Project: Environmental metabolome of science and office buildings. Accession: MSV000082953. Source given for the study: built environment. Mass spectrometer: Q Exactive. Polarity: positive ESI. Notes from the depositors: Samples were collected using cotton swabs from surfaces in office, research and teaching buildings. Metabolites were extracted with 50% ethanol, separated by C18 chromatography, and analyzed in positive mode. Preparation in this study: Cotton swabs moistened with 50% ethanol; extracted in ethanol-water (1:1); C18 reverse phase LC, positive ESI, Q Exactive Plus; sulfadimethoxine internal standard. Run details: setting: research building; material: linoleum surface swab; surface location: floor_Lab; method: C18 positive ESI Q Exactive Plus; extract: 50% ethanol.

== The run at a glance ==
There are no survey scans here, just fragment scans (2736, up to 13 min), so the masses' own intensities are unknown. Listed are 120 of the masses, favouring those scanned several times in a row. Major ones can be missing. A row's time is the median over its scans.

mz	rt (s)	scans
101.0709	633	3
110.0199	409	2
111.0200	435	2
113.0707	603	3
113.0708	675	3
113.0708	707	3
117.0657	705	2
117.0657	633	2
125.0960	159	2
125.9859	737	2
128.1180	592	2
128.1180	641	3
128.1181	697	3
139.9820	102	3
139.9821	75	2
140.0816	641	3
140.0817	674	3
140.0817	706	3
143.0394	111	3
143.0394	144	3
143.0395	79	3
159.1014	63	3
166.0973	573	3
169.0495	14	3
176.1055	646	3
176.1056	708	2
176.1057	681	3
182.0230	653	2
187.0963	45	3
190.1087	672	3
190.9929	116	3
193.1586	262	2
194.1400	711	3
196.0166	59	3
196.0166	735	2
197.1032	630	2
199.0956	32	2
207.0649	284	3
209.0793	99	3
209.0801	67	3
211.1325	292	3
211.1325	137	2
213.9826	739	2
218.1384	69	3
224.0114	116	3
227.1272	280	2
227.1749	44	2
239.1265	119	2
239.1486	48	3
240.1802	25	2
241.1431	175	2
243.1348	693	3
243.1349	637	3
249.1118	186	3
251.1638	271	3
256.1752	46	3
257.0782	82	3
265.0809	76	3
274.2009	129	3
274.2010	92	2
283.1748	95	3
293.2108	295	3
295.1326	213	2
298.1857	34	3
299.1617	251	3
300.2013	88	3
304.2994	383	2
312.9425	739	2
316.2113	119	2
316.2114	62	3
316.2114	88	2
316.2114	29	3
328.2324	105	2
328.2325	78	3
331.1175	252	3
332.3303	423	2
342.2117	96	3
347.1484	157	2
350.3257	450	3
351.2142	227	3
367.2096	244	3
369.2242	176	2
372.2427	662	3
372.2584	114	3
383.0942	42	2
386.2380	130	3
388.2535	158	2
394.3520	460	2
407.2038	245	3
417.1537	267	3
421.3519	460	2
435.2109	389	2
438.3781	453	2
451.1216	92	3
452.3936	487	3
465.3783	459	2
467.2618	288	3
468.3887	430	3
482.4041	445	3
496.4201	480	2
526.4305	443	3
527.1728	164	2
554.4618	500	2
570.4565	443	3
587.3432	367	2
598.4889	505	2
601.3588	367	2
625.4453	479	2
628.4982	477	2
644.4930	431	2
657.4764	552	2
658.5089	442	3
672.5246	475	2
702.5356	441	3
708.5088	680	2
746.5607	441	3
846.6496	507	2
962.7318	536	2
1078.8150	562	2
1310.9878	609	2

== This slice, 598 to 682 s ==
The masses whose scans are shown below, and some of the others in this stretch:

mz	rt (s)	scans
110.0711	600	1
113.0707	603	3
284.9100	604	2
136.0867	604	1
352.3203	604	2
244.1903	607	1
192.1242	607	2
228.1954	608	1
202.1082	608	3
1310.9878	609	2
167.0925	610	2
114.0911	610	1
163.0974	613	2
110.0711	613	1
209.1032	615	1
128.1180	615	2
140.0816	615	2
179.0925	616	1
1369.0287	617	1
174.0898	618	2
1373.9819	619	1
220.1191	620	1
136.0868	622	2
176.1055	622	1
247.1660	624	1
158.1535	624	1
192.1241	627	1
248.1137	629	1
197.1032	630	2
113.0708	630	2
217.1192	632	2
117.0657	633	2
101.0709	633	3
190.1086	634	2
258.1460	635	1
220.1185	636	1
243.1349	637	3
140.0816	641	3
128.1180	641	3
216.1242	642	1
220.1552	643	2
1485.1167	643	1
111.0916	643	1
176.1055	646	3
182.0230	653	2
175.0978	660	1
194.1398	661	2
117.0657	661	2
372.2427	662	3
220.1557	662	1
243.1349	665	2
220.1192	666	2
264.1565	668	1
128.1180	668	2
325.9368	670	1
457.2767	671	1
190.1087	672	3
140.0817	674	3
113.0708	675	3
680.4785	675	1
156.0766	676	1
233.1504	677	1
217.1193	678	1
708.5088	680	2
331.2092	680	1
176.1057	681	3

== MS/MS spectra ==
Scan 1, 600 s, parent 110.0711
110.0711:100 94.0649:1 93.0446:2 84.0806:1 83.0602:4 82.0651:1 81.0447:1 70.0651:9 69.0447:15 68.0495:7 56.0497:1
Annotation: Ion formula C5H8N3+; adduct and structure open. (p = 1.00).
Assigned peaks:
110.0711 C5H8N3+ (precursor)
93.0446 C5H5N2+
83.0602 C4H7N2+
81.0447 C4H5N2+
70.0651 C4H8N+
69.0447 C3H5N2+
68.0495 C4H6N+
56.0497 C3H6N+

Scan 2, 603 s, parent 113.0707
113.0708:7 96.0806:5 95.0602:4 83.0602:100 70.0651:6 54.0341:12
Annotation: Ion formula C5H9N2O+; adduct and structure open. (p = 1.00).
Structure candidates for C5H8N2O [M+H]+, most likely first:
0.24 2H-pyrimidin-1-ylmethanol, OCN1C=CC=NC1
0.03 N#CCCN1COC1 (in silico)
0.73 other
Assigned peaks:
113.0708 C5H9N2O+ (precursor)
95.0602 C5H7N2+
83.0602 C4H7N2+
70.0651 C4H8N+
54.0341 C3H4N+

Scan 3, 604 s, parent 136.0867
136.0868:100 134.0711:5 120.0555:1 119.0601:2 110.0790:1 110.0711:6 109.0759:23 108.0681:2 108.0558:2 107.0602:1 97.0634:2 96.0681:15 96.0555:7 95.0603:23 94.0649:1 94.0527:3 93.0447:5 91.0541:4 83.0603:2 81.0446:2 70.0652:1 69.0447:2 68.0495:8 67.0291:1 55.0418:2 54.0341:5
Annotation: Ion formula C7H10N3+; adduct and structure open. (p = 1.00).
Assigned peaks:
136.0868 C7H10N3+ (precursor)
120.0555 C6H6N3+
119.0601 C7H7N2+
110.0711 C5H8N3+
109.0759 C6H9N2+
108.0558 C5H6N3+
107.0602 C6H7N2+
96.0555 C4H6N3+
95.0603 C5H7N2+
94.0649 C6H8N+
94.0527 C5H6N2+•
93.0447 C5H5N2+
83.0603 C4H7N2+
81.0446 C4H5N2+
70.0652 C4H8N+
69.0447 C3H5N2+
68.0495 C4H6N+
67.0291 C3H3N2+
54.0341 C3H4N+

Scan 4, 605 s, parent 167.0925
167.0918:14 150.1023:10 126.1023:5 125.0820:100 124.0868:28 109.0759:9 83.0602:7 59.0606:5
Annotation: C7H11N4O+; most likely C7H10N4O as [M+H]+. No structure assigned. (p = 0.94). Class: Organonitrogen compounds.
Structure candidates for C7H10N4O [M+H]+, most likely first:
0.06 CC(=O)Nc1nc(C)nc(C)n1 (in silico)
0.05 CC(=O)Nc1nnc(C)c(C)n1 (in silico)
0.04 N-[6-(methylamino)pyrimidin-4-yl]acetamide, CNc1cc(NC(C)=O)ncn1
0.85 other
Assigned peaks:
167.0918 C7H11N4O+ (precursor)
125.0820 C5H9N4+
124.0868 C6H10N3+
109.0759 C6H9N2+
83.0602 C4H7N2+
59.0606 C2H7N2+

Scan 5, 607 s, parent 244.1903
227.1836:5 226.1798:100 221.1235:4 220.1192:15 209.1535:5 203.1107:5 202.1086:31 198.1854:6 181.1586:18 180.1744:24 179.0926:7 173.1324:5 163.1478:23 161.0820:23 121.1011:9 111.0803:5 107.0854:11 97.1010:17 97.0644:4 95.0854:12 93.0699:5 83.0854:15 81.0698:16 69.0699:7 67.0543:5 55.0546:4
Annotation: C13H26NO3+; most likely C13H25NO3 as [M+H]+. No structure assigned. (p = 0.94).
Structure candidates for C13H25NO3 [M+H]+, most likely first:
0.21 13-amino-13-oxotridecanoic acid, NC(=O)CCCCCCCCCCCC(=O)O (in silico)
0.79 other
Assigned peaks:
226.1798 C13H24NO2+
209.1535 C13H21O2+
198.1854 C12H24NO+
181.1586 C12H21O+
180.1744 C12H22N+
173.1324 C13H17+
163.1478 C12H19+
121.1011 C9H13+
111.0803 C7H11O+
107.0854 C8H11+
97.1010 C7H13+
97.0644 C6H9O+
95.0854 C7H11+
93.0699 C7H9+
83.0854 C6H11+
81.0698 C6H9+
69.0699 C5H9+
67.0543 C5H7+
55.0546 C4H7+

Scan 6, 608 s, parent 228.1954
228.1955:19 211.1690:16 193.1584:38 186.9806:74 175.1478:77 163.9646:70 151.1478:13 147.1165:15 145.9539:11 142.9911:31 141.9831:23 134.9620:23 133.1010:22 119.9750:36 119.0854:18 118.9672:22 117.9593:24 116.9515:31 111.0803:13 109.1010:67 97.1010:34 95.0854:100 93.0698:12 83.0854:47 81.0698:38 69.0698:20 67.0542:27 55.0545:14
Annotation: Ion formula C13H26NO2+; adduct and structure open. (p = 0.99).
Assigned peaks:
228.1955 C13H26NO2+ (precursor)
211.1690 C13H23O2+
193.1584 C13H21O+
175.1478 C13H19+
151.1478 C11H19+
147.1165 C11H15+
133.1010 C10H13+
119.0854 C9H11+
111.0803 C7H11O+
109.1010 C8H13+
97.1010 C7H13+
95.0854 C7H11+
93.0698 C7H9+
83.0854 C6H11+
81.0698 C6H9+
69.0698 C5H9+
67.0542 C5H7+
55.0545 C4H7+

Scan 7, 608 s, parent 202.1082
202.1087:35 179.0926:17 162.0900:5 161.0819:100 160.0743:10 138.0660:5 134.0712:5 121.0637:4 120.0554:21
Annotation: Ion formula C10H12N5+; adduct and structure open. (p = 0.99).
Assigned peaks:
202.1087 C10H12N5+ (precursor)
161.0819 C8H9N4+
134.0712 C7H8N3+
120.0554 C6H6N3+

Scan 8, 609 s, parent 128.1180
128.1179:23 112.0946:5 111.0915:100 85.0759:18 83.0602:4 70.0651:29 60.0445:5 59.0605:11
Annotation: Ion formula C6H14N3+; adduct and structure open. (p = 1.00).
Structure candidates for C6H13N3 [M+H]+, most likely first:
0.10 2-(2-methyl-4,5-dihydroimidazol-1-yl)ethanamine, CC1=NCCN1CCN
0.90 other
Assigned peaks:
128.1179 C6H14N3+ (precursor)
111.0915 C6H11N2+
85.0759 C4H9N2+
83.0602 C4H7N2+
70.0651 C4H8N+
59.0605 C2H7N2+

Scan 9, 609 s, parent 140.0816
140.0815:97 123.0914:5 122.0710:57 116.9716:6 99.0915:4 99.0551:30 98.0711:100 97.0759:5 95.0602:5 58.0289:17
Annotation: Ion formula C6H10N3O+; adduct and structure open. (p = 0.99).
Assigned peaks:
140.0815 C6H10N3O+ (precursor)
122.0710 C6H8N3+
99.0551 C4H7N2O+
98.0711 C4H8N3+
97.0759 C5H9N2+
95.0602 C5H7N2+
58.0289 C2H4NO+

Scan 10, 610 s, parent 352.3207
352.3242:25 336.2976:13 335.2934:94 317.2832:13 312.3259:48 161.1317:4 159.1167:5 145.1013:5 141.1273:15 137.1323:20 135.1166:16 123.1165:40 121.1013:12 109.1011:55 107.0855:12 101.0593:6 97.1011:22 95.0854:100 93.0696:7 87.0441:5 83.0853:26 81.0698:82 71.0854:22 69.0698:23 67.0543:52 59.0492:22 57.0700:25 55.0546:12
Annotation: Ion formula C22H42NO2+; adduct and structure open. (p = 1.00).
Assigned peaks:
352.3242 C22H42NO2+ (precursor)
335.2934 C22H39O2+
317.2832 C22H37O+
161.1317 C12H17+
159.1167 C12H15+
145.1013 C11H13+
141.1273 C9H17O+
137.1323 C10H17+
135.1166 C10H15+
123.1165 C9H15+
121.1013 C9H13+
109.1011 C8H13+
107.0855 C8H11+
101.0593 C5H9O2+
97.1011 C7H13+
95.0854 C7H11+
93.0696 C7H9+
87.0441 C4H7O2+
83.0853 C6H11+
81.0698 C6H9+
71.0854 C5H11+
69.0698 C5H9+
67.0543 C5H7+
59.0492 C3H7O+
57.0700 C4H9+
55.0546 C4H7+

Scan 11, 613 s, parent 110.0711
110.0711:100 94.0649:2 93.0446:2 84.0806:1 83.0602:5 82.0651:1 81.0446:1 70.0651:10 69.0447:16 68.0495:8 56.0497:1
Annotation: Ion formula C5H8N3+; adduct and structure open. (p = 1.00).
Assigned peaks:
110.0711 C5H8N3+ (precursor)
93.0446 C5H5N2+
83.0602 C4H7N2+
81.0446 C4H5N2+
70.0651 C4H8N+
69.0447 C3H5N2+
68.0495 C4H6N+
56.0497 C3H6N+

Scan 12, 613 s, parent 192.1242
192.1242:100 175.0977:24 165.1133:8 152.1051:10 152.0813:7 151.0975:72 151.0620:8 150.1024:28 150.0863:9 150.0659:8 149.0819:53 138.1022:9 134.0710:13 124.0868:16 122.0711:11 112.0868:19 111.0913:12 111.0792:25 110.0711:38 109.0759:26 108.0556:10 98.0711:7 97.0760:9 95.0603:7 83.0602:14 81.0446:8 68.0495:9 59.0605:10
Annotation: Ion formula C9H14N5+; adduct and structure open. (p = 0.96).
Assigned peaks:
192.1242 C9H14N5+ (precursor)
175.0977 C9H11N4+
165.1133 C8H13N4+
152.1051 C7H12N4+•
151.0975 C7H11N4+
150.1024 C8H12N3+
149.0819 C7H9N4+
138.1022 C7H12N3+
134.0710 C7H8N3+
124.0868 C6H10N3+
122.0711 C6H8N3+
112.0868 C5H10N3+
111.0913 C6H11N2+
110.0711 C5H8N3+
109.0759 C6H9N2+
108.0556 C5H6N3+
98.0711 C4H8N3+
97.0760 C5H9N2+
95.0603 C5H7N2+
83.0602 C4H7N2+
81.0446 C4H5N2+
68.0495 C4H6N+
59.0605 C2H7N2+

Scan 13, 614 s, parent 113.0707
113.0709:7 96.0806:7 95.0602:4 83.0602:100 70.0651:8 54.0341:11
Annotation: Ion formula C5H9N2O+; adduct and structure open. (p = 1.00).
Assigned peaks:
113.0709 C5H9N2O+ (precursor)
95.0602 C5H7N2+
83.0602 C4H7N2+
70.0651 C4H8N+
54.0341 C3H4N+

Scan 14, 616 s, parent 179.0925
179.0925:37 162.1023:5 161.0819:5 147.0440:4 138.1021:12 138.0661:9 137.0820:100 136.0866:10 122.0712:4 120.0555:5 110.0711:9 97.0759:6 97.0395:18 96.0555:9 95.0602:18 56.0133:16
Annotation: Ion formula C8H11N4O+; adduct and structure open. (p = 0.97).
Assigned peaks:
179.0925 C8H11N4O+ (precursor)
161.0819 C8H9N4+
138.0661 C6H8N3O+
137.0820 C6H9N4+
136.0866 C7H10N3+
122.0712 C6H8N3+
120.0555 C6H6N3+
110.0711 C5H8N3+
97.0759 C5H9N2+
97.0395 C4H5N2O+
96.0555 C4H6N3+
95.0602 C5H7N2+
56.0133 C2H2NO+

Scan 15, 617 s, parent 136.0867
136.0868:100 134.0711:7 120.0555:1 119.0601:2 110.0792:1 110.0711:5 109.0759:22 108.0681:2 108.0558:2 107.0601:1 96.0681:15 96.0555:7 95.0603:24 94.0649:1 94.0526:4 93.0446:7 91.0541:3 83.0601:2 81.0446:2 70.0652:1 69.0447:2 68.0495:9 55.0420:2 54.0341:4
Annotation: Ion formula C7H10N3+; adduct and structure open. (p = 0.94).
Assigned peaks:
136.0868 C7H10N3+ (precursor)
120.0555 C6H6N3+
119.0601 C7H7N2+
110.0711 C5H8N3+
109.0759 C6H9N2+
108.0558 C5H6N3+
107.0601 C6H7N2+
96.0555 C4H6N3+
95.0603 C5H7N2+
94.0649 C6H8N+
94.0526 C5H6N2+•
93.0446 C5H5N2+
83.0601 C4H7N2+
81.0446 C4H5N2+
70.0652 C4H8N+
69.0447 C3H5N2+
68.0495 C4H6N+
54.0341 C3H4N+

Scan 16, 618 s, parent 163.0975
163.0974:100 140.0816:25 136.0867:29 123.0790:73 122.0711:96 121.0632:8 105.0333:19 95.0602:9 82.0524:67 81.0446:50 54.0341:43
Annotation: Ion formula C8H11N4+; adduct and structure open. (p = 1.00).
Assigned peaks:
163.0974 C8H11N4+ (precursor)
136.0867 C7H10N3+
123.0790 C6H9N3+•
122.0711 C6H8N3+
95.0602 C5H7N2+
81.0446 C4H5N2+
54.0341 C3H4N+

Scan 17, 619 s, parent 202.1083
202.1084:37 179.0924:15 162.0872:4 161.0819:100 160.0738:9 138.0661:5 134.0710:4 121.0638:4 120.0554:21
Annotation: Ion formula C10H12N5+; adduct and structure open. (p = 0.99).
Assigned peaks:
202.1084 C10H12N5+ (precursor)
161.0819 C8H9N4+
134.0710 C7H8N3+
120.0554 C6H6N3+

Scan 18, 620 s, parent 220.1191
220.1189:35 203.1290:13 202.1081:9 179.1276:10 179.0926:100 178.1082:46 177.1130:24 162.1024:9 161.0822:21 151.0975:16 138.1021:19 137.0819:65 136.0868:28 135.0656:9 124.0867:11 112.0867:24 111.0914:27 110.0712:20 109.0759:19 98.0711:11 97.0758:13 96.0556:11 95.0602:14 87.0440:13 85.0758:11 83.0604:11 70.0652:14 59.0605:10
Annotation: Ion formula probably C10H14N5O+. (p = 0.69).
Assigned peaks:
220.1189 C10H14N5O+ (precursor)
202.1081 C10H12N5+
179.0926 C8H11N4O+
178.1082 C8H12N5+
162.1024 C9H12N3+
161.0822 C8H9N4+
151.0975 C7H11N4+
138.1021 C7H12N3+
137.0819 C6H9N4+
136.0868 C7H10N3+
135.0656 C6H7N4+
124.0867 C6H10N3+
112.0867 C5H10N3+
111.0914 C6H11N2+
110.0712 C5H8N3+
109.0759 C6H9N2+
98.0711 C4H8N3+
97.0758 C5H9N2+
96.0556 C4H6N3+
95.0602 C5H7N2+
85.0758 C4H9N2+
83.0604 C4H7N2+
70.0652 C4H8N+
59.0605 C2H7N2+

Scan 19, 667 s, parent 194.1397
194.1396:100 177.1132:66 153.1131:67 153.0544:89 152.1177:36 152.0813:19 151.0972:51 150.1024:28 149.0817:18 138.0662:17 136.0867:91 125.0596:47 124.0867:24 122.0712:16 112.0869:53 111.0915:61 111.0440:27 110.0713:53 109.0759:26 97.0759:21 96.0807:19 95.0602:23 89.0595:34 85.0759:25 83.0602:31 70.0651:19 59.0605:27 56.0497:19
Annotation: Ion formula probably C9H16N5+. (p = 0.88).
Assigned peaks:
194.1396 C9H16N5+ (precursor)
153.1131 C7H13N4+
152.1177 C8H14N3+
151.0972 C7H11N4+
150.1024 C8H12N3+
149.0817 C7H9N4+
136.0867 C7H10N3+
124.0867 C6H10N3+
122.0712 C6H8N3+
112.0869 C5H10N3+
111.0915 C6H11N2+
110.0713 C5H8N3+
109.0759 C6H9N2+
97.0759 C5H9N2+
96.0807 C6H10N+
95.0602 C5H7N2+
85.0759 C4H9N2+
83.0602 C4H7N2+
70.0651 C4H8N+
59.0605 C2H7N2+
56.0497 C3H6N+

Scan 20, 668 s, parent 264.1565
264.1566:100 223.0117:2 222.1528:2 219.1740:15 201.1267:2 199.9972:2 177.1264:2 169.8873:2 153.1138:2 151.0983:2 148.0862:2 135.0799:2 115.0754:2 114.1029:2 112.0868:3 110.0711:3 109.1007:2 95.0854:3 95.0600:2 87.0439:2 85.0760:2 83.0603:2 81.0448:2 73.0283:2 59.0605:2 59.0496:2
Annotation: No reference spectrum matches. Formula: undetermined. Low-mass fragments fit 115.0754 C6H11O2+, 114.1029 C5H12N3+, 112.0868 C5H10N3+, 109.1007 C8H13+, 95.0854 C7H11+, 87.0439 C4H7O2+, 85.0760 C4H9N2+, 83.0603 C4H7N2+, 73.0283 C3H5O2+, 59.0605 C2H7N2+, 59.0496 C3H7O+.

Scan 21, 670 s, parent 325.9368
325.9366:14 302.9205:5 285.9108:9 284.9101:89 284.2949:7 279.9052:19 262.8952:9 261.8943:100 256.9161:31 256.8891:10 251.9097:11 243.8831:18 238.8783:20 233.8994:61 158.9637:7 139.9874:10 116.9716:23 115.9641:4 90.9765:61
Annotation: Likely inorganic or metal-containing ion. (p = 0.80)

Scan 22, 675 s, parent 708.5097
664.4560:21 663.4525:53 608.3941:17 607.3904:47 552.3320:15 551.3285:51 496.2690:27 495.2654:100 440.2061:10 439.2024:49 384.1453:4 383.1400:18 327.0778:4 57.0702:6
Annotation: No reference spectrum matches. Formula: undetermined. Precursor loses C2H7N to 663.4525. Low-mass fragments fit 57.0702 C4H9+.

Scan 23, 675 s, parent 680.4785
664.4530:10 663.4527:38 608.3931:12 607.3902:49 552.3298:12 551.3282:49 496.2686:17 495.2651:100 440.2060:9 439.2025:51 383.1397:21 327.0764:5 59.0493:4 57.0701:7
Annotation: Likely Tris(2,4-di-tert-butylphenyl)phosphate, CC(C)(C)c1ccc(OP(=O)(Oc2ccc(C(C)(C)C)cc2C(C)(C)C)Oc2ccc(C(C)(C)C)cc2C(C)(C)C)c(C(C)(C)C)c1 (C42H63O4P, [M+NH4]+). (p = 0.86).
Structure candidates for C42H63O4P [M+NH4]+, most likely first:
0.86 Tris(2,4-di-tert-butylphenyl)phosphate, CC(C)(C)c1ccc(OP(=O)(Oc2ccc(C(C)(C)C)cc2C(C)(C)C)Oc2ccc(C(C)(C)C)cc2C(C)(C)C)c(C(C)(C)C)c1
0.14 other
Assigned peaks:
663.4527 C42H64O4P+
607.3902 C38H56O4P+
551.3282 C34H48O4P+
495.2651 C30H40O4P+
439.2025 C26H32O4P+
383.1397 C22H24O4P+
59.0493 C3H7O+
57.0701 C4H9+

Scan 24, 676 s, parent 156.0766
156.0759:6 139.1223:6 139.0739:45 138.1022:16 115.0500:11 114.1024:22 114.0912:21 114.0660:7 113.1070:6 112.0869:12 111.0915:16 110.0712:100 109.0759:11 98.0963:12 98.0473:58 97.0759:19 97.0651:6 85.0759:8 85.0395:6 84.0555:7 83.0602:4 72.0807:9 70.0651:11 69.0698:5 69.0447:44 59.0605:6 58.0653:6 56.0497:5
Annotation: Likely histidine, NC(Cc1c[nH]cn1)C(=O)O (C6H9N3O2, [M+H]+). (p = 0.76).
Structure candidates for C6H9N3O2 [M+H]+, most likely first:
0.76 histidine, NC(Cc1c[nH]cn1)C(=O)O
0.24 other
Assigned peaks:
156.0759 C6H10N3O2+ (precursor)
139.0739 C6H9N3O+•
115.0500 C4H7N2O2+
114.0660 C4H8N3O+
112.0869 C5H10N3+
110.0712 C5H8N3+ histidine immonium
97.0759 C5H9N2+
85.0759 C4H9N2+
85.0395 C3H5N2O+
84.0555 C3H6N3+
83.0602 C4H7N2+
72.0807 C4H10N+
70.0651 C4H8N+
69.0698 C5H9+
69.0447 C3H5N2+
59.0605 C2H7N2+
58.0653 C3H8N+
56.0497 C3H6N+

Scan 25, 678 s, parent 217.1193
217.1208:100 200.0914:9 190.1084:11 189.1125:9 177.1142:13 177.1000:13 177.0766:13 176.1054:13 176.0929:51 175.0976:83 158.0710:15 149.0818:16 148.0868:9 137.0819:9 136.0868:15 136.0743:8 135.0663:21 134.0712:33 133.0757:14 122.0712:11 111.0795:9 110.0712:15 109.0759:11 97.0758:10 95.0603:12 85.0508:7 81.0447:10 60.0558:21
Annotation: Ion formula probably C10H13N6+. (p = 0.74).
Assigned peaks:
217.1208 C10H13N6+ (precursor)
190.1084 C9H12N5+
177.1000 C8H11N5+•
176.1054 C9H12N4+•
176.0929 C8H10N5+
175.0976 C9H11N4+
158.0710 C9H8N3+
149.0818 C7H9N4+
148.0868 C8H10N3+
137.0819 C6H9N4+
136.0868 C7H10N3+
135.0663 C6H7N4+
134.0712 C7H8N3+
133.0757 C8H9N2+
122.0712 C6H8N3+
110.0712 C5H8N3+
109.0759 C6H9N2+
97.0758 C5H9N2+
95.0603 C5H7N2+
81.0447 C4H5N2+

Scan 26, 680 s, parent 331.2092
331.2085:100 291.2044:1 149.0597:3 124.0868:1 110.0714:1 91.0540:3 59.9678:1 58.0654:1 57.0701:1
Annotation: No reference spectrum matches. Formula: undetermined. Low-mass fragments fit 124.0868 C6H10N3+, 110.0714 C5H8N3+, 91.0540 C7H7+, 58.0654 C3H8N+, 57.0701 C4H9+. Often a marker: 110.0714 (histidine immonium), 91.0540 (benzyl or tropylium); isomers are possible.

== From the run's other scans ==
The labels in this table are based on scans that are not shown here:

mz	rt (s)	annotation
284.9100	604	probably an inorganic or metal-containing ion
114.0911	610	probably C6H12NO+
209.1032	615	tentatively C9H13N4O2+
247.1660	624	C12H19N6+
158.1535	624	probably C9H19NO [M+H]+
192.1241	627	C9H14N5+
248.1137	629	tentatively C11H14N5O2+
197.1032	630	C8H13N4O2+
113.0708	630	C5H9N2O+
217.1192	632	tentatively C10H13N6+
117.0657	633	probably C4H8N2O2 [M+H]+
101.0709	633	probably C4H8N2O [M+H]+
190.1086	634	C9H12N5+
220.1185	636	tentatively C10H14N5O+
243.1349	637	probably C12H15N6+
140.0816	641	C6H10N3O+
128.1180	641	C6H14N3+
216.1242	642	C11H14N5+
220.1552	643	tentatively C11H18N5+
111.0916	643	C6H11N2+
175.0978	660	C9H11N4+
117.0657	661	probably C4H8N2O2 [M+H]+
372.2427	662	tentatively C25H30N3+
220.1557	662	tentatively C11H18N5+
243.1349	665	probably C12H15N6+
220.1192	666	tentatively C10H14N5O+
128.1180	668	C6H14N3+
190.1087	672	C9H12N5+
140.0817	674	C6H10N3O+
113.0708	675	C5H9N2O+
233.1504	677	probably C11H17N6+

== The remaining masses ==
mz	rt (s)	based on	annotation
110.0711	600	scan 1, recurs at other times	C5H8N3+ (perhaps background, or a peak's tail)
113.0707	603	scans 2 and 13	C5H9N2O+
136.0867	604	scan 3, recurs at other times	C7H10N3+ (perhaps background, or a peak's tail)
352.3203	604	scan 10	C22H42NO2+
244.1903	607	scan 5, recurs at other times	probably C13H25NO3 [M+H]+ (perhaps background, or a peak's tail)
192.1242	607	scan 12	C9H14N5+
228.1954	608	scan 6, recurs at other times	C13H26NO2+ (perhaps background, or a peak's tail)
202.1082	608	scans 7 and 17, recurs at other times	C10H12N5+ (perhaps background, or a peak's tail)
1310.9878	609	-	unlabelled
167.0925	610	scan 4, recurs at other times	probably C7H10N4O [M+H]+ (perhaps background, or a peak's tail)
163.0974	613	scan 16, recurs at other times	C8H11N4+ (perhaps background, or a peak's tail)
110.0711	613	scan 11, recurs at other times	C5H8N3+ (perhaps background, or a peak's tail)
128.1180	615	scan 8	C6H14N3+
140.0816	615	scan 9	C6H10N3O+
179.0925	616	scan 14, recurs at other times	C8H11N4O+ (perhaps background, or a peak's tail)
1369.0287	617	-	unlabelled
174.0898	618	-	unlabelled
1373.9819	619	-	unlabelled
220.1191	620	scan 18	tentatively C10H14N5O+
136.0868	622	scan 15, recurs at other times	C7H10N3+ (perhaps background, or a peak's tail)
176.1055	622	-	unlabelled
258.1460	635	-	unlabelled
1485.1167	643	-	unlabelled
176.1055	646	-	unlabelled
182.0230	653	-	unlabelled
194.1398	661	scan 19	tentatively C9H16N5+
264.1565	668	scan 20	unlabelled
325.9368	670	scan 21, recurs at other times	probably an inorganic or metal-containing ion (perhaps background, or a peak's tail)
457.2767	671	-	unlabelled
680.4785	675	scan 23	likely Tris(2,4-di-tert-butylphenyl)phosphate, C42H63O4P [M+NH4]+, usually a lab contaminant
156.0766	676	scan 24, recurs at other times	likely histidine, C6H9N3O2 [M+H]+ (perhaps background, or a peak's tail)
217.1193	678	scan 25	tentatively C10H13N6+
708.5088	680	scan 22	unlabelled
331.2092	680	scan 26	unlabelled
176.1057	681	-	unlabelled